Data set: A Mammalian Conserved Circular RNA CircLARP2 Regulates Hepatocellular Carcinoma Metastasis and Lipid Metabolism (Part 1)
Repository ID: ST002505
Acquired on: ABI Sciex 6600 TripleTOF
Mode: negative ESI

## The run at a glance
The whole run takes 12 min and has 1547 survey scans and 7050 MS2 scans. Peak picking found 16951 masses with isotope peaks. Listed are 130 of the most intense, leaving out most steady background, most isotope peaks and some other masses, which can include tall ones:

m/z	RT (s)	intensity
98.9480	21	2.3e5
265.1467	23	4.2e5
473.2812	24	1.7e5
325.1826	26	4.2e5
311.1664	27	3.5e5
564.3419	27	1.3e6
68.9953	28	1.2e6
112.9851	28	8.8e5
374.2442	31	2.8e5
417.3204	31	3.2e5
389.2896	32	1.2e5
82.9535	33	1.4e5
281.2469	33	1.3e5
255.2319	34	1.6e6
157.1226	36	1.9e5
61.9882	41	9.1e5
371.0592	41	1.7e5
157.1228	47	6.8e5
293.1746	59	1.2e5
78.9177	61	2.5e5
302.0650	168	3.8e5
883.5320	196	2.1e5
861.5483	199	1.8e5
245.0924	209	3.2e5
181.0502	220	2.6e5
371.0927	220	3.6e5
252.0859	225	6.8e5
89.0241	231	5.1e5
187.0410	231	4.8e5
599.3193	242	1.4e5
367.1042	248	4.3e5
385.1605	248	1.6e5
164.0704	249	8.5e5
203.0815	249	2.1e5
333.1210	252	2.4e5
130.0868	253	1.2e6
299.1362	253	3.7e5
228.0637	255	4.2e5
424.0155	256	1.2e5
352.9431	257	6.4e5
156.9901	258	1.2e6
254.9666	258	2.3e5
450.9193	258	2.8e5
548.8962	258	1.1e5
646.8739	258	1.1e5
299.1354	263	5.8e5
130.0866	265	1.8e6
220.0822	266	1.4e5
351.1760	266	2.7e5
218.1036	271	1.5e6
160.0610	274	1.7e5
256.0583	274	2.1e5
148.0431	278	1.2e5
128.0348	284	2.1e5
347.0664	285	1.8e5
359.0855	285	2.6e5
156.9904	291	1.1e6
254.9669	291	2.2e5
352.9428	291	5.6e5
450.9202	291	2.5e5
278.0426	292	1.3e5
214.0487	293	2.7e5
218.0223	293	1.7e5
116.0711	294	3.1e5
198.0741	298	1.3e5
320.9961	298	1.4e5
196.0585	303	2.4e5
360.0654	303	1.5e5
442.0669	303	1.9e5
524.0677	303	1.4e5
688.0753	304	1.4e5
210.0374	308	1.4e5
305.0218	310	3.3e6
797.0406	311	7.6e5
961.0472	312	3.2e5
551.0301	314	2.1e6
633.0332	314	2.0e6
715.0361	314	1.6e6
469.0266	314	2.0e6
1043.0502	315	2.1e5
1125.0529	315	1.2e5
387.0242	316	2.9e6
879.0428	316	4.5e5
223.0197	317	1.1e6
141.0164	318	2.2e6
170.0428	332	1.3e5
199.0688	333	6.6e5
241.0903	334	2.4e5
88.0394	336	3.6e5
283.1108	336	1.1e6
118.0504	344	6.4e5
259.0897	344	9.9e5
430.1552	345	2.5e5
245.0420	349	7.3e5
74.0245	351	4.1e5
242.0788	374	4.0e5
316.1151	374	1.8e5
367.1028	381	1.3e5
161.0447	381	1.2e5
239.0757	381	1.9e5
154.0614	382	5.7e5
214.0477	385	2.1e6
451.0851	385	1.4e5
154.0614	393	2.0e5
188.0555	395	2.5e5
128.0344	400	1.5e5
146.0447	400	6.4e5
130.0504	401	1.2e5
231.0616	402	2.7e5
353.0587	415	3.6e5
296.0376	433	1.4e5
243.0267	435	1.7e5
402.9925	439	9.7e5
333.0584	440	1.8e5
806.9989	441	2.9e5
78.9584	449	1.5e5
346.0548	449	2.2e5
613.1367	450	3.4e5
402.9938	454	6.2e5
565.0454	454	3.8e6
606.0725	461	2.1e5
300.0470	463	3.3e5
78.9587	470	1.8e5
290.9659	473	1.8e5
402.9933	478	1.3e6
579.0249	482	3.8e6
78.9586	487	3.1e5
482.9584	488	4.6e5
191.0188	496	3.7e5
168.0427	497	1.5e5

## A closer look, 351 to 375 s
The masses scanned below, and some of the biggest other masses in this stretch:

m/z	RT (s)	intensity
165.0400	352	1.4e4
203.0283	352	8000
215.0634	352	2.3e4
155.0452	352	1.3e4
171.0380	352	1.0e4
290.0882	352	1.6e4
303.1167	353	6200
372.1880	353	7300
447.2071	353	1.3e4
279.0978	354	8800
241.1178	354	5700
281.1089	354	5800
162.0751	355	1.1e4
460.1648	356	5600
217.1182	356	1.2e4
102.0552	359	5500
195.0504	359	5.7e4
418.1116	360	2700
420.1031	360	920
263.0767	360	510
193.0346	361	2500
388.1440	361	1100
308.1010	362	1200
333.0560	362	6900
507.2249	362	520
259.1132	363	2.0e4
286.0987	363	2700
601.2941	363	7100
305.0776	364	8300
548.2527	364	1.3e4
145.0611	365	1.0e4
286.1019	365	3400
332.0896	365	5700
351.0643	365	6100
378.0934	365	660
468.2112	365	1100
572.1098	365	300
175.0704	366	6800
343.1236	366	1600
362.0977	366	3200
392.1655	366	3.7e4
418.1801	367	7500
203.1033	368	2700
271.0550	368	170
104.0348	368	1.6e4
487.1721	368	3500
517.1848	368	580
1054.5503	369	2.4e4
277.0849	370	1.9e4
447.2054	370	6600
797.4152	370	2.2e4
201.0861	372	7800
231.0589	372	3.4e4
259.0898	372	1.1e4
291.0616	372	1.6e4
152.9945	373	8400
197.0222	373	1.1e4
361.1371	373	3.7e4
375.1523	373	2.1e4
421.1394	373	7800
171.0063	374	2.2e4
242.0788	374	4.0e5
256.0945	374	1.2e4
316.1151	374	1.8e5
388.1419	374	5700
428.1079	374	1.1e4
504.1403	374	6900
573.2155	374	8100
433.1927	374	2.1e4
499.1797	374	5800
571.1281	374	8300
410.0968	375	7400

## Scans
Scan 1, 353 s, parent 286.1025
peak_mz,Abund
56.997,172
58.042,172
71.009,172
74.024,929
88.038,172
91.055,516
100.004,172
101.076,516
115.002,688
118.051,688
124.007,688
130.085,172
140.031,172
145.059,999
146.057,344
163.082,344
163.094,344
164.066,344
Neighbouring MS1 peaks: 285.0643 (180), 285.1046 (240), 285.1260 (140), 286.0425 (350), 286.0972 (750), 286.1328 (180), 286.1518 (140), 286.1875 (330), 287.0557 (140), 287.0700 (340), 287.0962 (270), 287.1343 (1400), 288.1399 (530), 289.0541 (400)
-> Small ions: 118.051 C4H8NO3-, 115.002 C4H3O4-, 100.004 C3H2NO3-, 74.024 C2H4NO2-, 56.997 C2HO2-. Possible markers: 74.024 (glycinate). No formula scored well. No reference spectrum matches.

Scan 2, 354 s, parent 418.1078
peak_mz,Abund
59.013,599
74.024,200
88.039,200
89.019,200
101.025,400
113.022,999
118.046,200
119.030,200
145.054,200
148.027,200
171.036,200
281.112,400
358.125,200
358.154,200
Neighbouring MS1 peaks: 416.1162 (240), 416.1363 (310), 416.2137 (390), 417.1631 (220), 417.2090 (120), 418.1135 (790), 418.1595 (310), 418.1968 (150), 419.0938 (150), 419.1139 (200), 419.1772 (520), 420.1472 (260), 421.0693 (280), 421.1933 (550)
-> Best ion formula, uncertain: C14H25ClNO11-. A better scan would help confirm this.
Peak assignments: 59.013: C2H3O2-; 74.024: C2H4NO2-; 88.039: C3H6NO2-; 101.025: C4H5O3-

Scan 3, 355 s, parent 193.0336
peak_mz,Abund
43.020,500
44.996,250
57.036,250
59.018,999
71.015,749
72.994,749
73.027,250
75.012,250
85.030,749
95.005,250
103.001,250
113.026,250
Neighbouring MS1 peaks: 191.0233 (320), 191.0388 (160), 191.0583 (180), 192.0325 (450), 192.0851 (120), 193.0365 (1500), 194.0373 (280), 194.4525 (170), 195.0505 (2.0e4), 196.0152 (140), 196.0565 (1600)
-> Ion formula C6H9O7-; adduct and structure open. A better scan would help confirm this.
Peak assignments: 43.020: C2H3O-; 71.015: C3H3O2-; 72.994: C2HO3-; 85.030: C4H5O2-

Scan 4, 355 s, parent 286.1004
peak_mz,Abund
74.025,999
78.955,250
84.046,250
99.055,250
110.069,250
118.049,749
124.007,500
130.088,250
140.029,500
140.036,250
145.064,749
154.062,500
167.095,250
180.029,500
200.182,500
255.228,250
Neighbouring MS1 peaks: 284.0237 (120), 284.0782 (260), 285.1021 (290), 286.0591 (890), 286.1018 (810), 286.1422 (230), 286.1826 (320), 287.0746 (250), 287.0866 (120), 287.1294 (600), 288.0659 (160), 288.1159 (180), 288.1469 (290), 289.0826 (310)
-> Small ions: 84.046 C4H6NO-, 74.025 C2H4NO2-. Possible markers: 74.025 (glycinate). No formula scored well. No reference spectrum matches. The spectrum may be mixed.

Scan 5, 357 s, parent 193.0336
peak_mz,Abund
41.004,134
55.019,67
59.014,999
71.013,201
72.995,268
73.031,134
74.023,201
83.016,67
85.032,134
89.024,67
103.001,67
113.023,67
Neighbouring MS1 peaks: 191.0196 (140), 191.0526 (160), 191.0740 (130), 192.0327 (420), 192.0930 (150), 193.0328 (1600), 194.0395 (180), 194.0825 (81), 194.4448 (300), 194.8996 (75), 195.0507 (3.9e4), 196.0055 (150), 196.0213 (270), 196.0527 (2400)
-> Ion formula C6H9O7-; adduct and structure open. Likely class: Organooxygen compounds.
Peak assignments: 41.004: C2HO-; 55.019: C3H3O-; 59.014: C2H3O2-; 71.013: C3H3O2-; 89.024: C3H5O3-; 113.023: C5H5O3- loss of CH4O4

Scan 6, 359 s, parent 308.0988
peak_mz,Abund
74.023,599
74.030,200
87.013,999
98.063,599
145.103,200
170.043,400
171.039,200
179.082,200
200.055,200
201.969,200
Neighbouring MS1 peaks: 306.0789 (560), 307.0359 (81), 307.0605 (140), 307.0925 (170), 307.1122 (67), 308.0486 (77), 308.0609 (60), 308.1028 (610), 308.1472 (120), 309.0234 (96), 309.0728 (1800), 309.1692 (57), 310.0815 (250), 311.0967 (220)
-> [M-H]- of C11H19NO9; best candidate, uncertain: N-acetylneuraminate, CC(=O)NC1C(O)CC(O)(C(=O)O)OC1C(O)C(O)CO.

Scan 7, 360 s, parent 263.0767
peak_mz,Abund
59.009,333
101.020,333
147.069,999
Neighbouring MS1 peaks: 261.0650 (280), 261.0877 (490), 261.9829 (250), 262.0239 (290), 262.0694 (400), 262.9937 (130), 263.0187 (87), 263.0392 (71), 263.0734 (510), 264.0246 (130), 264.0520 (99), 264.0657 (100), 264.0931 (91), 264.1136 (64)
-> Best ion formula, uncertain: C10H15O8-. May be an in-source fragment. Some main peaks are unassigned, so the spectrum may be mixed.

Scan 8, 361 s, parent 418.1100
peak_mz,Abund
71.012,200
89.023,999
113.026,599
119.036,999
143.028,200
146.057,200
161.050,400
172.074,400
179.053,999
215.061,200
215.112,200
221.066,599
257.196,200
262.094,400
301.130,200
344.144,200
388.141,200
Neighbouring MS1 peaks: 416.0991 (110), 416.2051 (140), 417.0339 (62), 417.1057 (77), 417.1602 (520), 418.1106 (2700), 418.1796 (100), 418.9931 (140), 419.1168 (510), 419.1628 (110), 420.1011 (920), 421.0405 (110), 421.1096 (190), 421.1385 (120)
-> Ion formula C14H25ClNO11-; adduct and structure open. Likely class: Organooxygen compounds.
Peak assignments: 119.036: C4H7O4-; 143.028: C7H8ClO-; 221.066: C8H13O7-; 262.094: C10H16NO7-

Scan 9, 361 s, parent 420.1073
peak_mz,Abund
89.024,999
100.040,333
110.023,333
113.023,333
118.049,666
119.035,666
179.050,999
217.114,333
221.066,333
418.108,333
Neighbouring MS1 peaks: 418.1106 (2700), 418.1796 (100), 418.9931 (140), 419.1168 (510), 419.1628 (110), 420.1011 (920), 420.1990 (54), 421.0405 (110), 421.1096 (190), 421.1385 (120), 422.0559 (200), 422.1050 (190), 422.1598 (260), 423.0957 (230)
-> [M+Cl]- of C14H25NO11; a weak lead is Gal.beta.1-4GlcNAc, CC(=O)NC1C(O)OC(CO)C(OC2OC(CO)C(O)C(O)C2O)C1O or something close to it. What was isolated is the M+2 isotope of that ion.

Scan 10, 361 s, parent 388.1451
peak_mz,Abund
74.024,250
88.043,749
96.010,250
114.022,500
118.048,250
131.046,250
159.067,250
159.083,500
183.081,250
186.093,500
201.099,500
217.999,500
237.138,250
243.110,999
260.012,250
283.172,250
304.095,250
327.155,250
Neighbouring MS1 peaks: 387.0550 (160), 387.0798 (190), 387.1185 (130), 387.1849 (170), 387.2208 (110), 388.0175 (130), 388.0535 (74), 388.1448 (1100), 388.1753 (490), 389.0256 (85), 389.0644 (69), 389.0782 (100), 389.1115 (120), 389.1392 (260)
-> Small ions: 96.010 C4H2NO2-, 74.024 C2H4NO2-. Possible markers: 74.024 (glycinate). No formula scored well. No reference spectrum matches.

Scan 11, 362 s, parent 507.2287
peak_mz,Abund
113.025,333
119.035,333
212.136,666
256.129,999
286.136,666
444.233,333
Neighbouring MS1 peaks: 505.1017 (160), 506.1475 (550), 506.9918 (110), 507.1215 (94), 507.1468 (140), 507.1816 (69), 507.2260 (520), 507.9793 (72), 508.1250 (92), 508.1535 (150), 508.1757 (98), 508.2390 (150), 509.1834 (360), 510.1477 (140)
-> Best ion formula, uncertain: C20H35N4O11-. This ion alone may not settle the call. The spectrum may be mixed.
Peak assignments: 113.025: C5H5O3-; 119.035: C4H7O4-; 256.129: C11H18N3O4-

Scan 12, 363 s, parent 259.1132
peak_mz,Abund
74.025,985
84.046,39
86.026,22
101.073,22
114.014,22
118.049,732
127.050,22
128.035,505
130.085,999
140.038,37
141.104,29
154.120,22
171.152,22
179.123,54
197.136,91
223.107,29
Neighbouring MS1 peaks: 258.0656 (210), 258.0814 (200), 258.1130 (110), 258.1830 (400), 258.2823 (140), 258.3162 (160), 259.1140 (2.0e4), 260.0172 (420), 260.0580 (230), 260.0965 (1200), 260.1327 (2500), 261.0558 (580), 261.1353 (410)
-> Small ions: 128.035 C5H6NO3-, 74.025 C2H4NO2-. Possible markers: 74.025 (glycinate). No formula scored well. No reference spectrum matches.

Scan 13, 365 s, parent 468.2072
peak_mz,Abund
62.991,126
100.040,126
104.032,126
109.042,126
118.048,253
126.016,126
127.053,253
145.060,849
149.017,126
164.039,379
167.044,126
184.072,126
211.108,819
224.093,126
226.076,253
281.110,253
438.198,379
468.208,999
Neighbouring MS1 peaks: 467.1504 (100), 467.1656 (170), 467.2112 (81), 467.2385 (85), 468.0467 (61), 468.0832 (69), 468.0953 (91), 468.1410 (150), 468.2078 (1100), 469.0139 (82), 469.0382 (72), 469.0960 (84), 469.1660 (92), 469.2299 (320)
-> Losses from the precursor: CH2O to 438.198. Small ions: 145.060 C5H9N2O3-, 100.040 C4H6NO2-. No formula scored well. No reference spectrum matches.

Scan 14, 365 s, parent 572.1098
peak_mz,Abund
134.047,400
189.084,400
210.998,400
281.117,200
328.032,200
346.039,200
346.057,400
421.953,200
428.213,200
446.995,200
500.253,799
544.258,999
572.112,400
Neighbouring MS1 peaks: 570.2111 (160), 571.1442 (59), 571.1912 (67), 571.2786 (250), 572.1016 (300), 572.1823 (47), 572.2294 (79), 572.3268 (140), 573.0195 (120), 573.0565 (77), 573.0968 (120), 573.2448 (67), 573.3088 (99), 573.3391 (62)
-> Best ion formula, uncertain: C19H23N7O12P-. A better scan would help confirm this.
Candidates for C19H24N7O12P [M-H]-, with the chance of each: Nc1ncnc2c1ncn2C1OC(CO)C(OP(=O)(O)OCC2OC(n3ccc(=O)[nH]c3=O)C(O)C2O)C1O: 0.27; Uridylyladenosine, Nc1ncnc2c1ncn2C1OC(COP(=O)(O)OC2C(CO)OC(n3ccc(=O)[nH]c3=O)C2O)C(O)C1O: 0.06; Nc1ncnc2c1ncn2C1OC(CO)C(O)C1OP(=O)(O)OCC1OC(n2ccc(=O)[nH]c2=O)C(O)C1O: 0.06; not listed: 0.61

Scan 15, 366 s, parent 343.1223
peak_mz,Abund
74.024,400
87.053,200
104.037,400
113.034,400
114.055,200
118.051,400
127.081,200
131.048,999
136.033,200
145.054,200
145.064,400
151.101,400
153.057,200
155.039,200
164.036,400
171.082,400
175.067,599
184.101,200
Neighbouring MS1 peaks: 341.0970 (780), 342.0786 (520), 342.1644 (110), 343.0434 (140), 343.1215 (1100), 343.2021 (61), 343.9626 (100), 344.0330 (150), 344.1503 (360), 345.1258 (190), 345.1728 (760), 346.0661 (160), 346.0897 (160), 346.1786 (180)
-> Small ions: 118.051 C4H8NO3-, 74.024 C2H4NO2-. Possible markers: 74.024 (glycinate). No formula scored well. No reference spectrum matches.

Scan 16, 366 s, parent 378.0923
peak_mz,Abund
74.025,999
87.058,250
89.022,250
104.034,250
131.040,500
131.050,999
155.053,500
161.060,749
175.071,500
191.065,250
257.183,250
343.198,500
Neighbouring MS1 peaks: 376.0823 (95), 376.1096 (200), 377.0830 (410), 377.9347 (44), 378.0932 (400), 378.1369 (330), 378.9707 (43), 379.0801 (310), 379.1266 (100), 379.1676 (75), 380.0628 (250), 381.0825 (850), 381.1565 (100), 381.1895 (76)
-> Small ions: 104.034 C3H6NO3-, 74.025 C2H4NO2-. Possible markers: 74.025 (glycinate). No formula scored well. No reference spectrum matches. The spectrum may be mixed.

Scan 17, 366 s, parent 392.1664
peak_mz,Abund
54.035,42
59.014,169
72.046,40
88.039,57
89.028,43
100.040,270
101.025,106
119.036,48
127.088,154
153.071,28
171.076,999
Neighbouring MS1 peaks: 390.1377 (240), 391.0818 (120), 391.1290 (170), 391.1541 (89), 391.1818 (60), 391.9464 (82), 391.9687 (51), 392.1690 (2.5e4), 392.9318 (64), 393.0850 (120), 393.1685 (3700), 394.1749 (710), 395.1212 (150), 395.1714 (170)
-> C15H26N3O9-; most likely C15H27N3O9 as [M-H]-. No structure assigned. Likely class: Organooxygen compounds.
Peak assignments: 54.035: C3H4N-; 59.014: C2H3O2-; 88.039: C3H6NO2-; 100.040: C4H6NO2-; 101.025: C4H5O3-; 119.036: C4H7O4-; 127.088: C6H11N2O-; 171.076: C7H11N2O3-
Candidates for C15H27N3O9 [M-H]-, with the chance of each: CC(=O)NC1C(OC(C)C(N)C(=O)NC(C)C(=O)O)OC(CO)C(O)C1O (in silico): 0.09; CC(=O)NC1C(OC(C)C(NC(=O)C(C)N)C(=O)O)OC(CO)C(O)C1O (in silico): 0.05; not listed: 0.86

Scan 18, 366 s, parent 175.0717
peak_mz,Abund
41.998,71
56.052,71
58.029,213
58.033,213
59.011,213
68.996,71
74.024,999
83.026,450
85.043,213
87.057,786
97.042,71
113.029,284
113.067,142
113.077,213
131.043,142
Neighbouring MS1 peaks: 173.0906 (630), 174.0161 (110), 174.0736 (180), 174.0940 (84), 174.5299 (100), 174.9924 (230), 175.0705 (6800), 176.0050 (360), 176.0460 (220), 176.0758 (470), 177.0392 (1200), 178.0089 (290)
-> C6H11N2O4-; most likely C6H12N2O4 as [M-H]-. No structure assigned. Likely class: Carboxylic acids and derivatives.
Peak assignments: 41.998: CNO-; 56.052: C3H6N-; 58.029: C2H4NO-; 74.024: C2H4NO2-; 83.026: C3H3N2O- loss of C3H8O3; 87.057: C3H7N2O- loss of C3H4O3; 97.042: C4H5N2O- loss of C2H6O3

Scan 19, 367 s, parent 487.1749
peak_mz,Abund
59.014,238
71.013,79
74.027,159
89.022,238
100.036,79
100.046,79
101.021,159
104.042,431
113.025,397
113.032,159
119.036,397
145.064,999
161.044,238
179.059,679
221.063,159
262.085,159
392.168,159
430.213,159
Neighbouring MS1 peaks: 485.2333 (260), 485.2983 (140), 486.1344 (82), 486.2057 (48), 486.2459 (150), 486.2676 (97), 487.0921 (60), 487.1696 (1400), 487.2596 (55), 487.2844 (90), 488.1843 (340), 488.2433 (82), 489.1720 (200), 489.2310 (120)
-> Small ions: 113.025 C5H5O3-, 71.013 C3H3O2-, 59.014 C2H3O2-. Possible markers: 113.025 (hexuronic acid or hexose fragment). No formula scored well. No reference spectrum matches.

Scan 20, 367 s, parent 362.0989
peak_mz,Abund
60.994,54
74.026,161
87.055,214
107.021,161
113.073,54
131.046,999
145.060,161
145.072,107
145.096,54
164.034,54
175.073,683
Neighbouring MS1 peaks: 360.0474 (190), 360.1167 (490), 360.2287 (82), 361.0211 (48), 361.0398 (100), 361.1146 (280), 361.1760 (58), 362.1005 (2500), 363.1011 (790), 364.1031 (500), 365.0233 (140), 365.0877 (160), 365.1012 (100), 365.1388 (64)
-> Small ions: 145.060 C5H9N2O3-, 113.073 C5H9N2O-. No formula scored well. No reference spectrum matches.

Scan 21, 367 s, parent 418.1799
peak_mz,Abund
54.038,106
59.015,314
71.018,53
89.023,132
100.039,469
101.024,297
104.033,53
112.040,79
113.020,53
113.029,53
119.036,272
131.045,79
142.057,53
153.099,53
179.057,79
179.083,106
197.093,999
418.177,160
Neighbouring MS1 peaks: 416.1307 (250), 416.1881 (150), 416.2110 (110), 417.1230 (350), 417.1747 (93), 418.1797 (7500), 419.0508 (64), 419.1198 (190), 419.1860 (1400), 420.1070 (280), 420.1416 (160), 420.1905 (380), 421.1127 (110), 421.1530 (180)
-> C17H28N3O9-; most likely C17H29N3O9 as [M-H]-. No structure assigned.
Peak assignments: 100.039: C4H6NO2-; 101.024: C4H5O3-; 112.040: C5H6NO2-; 119.036: C4H7O4-; 131.045: C4H7N2O3-; 179.057: C6H11O6-; 179.083: C9H11N2O2-; 197.093: C9H13N2O3-
Candidates for C17H29N3O9 [M-H]-, with the chance of each: CC(=O)NC1C(OC(C)C(N)C(=O)N2CCCC2C(=O)O)OC(CO)C(O)C1O (in silico): 0.11; CC(=O)NC1C(OC(C)C(NC(=O)C2CCCN2)C(=O)O)OC(CO)C(O)C1O (in silico): 0.07; not listed: 0.82

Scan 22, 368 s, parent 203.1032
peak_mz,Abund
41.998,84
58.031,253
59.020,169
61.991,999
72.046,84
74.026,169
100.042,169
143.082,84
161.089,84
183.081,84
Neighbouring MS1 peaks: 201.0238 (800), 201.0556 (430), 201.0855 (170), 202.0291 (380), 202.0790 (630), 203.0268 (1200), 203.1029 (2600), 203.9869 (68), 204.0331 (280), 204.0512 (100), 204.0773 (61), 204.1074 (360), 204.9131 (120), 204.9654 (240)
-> Ion formula C8H15N2O4-; adduct and structure open. Some main peaks are unassigned, so the spectrum may be mixed.

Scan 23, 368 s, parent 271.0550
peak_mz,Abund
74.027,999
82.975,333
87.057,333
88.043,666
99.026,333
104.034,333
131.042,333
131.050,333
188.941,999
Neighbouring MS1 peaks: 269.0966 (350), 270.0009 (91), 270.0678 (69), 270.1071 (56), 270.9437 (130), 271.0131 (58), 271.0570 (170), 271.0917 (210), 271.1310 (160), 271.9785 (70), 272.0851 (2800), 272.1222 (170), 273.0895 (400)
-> Best ion formula, uncertain: C8H10F3N2O5-. This ion alone may not settle the call. The spectrum may be mixed.
Peak assignments: 87.057: C3H7N2O-; 104.034: C3H6NO3-; 131.042: C5H5F2N2-

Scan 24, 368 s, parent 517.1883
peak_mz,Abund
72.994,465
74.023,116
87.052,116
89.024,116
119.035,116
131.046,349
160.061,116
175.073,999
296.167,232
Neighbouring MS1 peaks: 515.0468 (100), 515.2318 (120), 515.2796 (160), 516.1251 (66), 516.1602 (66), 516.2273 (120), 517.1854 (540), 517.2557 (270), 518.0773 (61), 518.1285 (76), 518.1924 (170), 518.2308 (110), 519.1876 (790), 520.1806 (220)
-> Small ions: 89.024 C3H5O3-, 72.994 C2HO3-. No formula scored well. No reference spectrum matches. The spectrum may be mixed.

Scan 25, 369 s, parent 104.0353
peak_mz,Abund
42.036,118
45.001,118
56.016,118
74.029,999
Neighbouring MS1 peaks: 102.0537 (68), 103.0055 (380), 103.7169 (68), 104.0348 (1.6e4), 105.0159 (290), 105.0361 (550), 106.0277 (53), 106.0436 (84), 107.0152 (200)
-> Ion formula C3H6NO3-; adduct and structure open. A better scan would help confirm this.

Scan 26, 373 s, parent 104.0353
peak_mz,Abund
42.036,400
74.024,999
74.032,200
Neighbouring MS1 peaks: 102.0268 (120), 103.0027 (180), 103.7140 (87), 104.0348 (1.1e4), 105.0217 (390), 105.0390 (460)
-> C3H6NO3-; most likely C3H7NO3 as [M-H]-. No structure assigned.
Peak assignments: 42.036: C2H4N- loss of CH2O3; 74.024: C2H4NO2- loss of CH2O
Candidates for C3H7NO3 [M-H]-, with the chance of each: SERINE, NC(CO)C(=O)O: 0.39; not listed: 0.61

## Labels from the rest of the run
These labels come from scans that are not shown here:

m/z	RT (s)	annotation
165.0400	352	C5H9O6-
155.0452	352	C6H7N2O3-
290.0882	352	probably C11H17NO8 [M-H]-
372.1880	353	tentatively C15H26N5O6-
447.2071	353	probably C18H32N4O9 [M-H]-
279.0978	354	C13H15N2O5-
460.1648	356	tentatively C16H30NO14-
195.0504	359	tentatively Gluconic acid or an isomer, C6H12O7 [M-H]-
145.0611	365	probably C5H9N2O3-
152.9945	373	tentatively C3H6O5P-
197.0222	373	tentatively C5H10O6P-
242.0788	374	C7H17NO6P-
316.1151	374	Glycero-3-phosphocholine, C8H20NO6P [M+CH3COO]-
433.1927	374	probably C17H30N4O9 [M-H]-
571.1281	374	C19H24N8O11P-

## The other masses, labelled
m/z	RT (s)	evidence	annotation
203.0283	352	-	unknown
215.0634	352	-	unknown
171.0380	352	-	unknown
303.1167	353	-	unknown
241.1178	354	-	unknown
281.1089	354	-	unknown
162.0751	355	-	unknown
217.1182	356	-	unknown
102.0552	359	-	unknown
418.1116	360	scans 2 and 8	tentatively C14H25ClNO11-
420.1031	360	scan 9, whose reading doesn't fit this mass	unknown
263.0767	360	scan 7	tentatively C10H15O8- (the spectrum may be mixed)
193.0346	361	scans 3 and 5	probably C6H9O7-
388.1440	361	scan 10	unknown
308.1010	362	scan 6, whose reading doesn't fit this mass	unknown
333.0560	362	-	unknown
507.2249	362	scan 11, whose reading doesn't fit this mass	unknown
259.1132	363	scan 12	unknown
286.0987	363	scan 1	unknown
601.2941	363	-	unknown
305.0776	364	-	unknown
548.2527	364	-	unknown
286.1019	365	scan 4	unknown
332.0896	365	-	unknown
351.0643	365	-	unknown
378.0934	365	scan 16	unknown
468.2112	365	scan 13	unknown
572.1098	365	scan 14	tentatively C19H23N7O12P-
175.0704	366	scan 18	probably C6H12N2O4 [M-H]-
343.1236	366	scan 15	unknown
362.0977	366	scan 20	unknown
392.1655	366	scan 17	probably C15H27N3O9 [M-H]-
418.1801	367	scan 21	probably C17H29N3O9 [M-H]-
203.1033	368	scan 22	probably C8H15N2O4- (the spectrum may be mixed)
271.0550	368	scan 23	tentatively C8H10F3N2O5- (the spectrum may be mixed)
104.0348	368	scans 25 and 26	probably C3H7NO3 [M-H]-
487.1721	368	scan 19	unknown
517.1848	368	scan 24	unknown
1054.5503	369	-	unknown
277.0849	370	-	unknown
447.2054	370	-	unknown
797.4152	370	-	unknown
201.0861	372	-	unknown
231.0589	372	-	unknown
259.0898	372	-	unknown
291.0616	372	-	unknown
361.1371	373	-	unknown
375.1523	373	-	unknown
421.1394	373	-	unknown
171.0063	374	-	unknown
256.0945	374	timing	probably [M-H]- of the molecule that gives 316.1151 (Glycero-3-phosphocholine)
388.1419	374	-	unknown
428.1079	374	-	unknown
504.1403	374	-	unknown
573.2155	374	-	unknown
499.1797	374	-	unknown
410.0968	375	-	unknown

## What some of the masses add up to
- At 374 s, 2 masses probably come from one molecule, Glycero-3-phosphocholine (C8H20NO6P): 316.1151 [M+CH3COO]- and 256.0945 [M-H]-.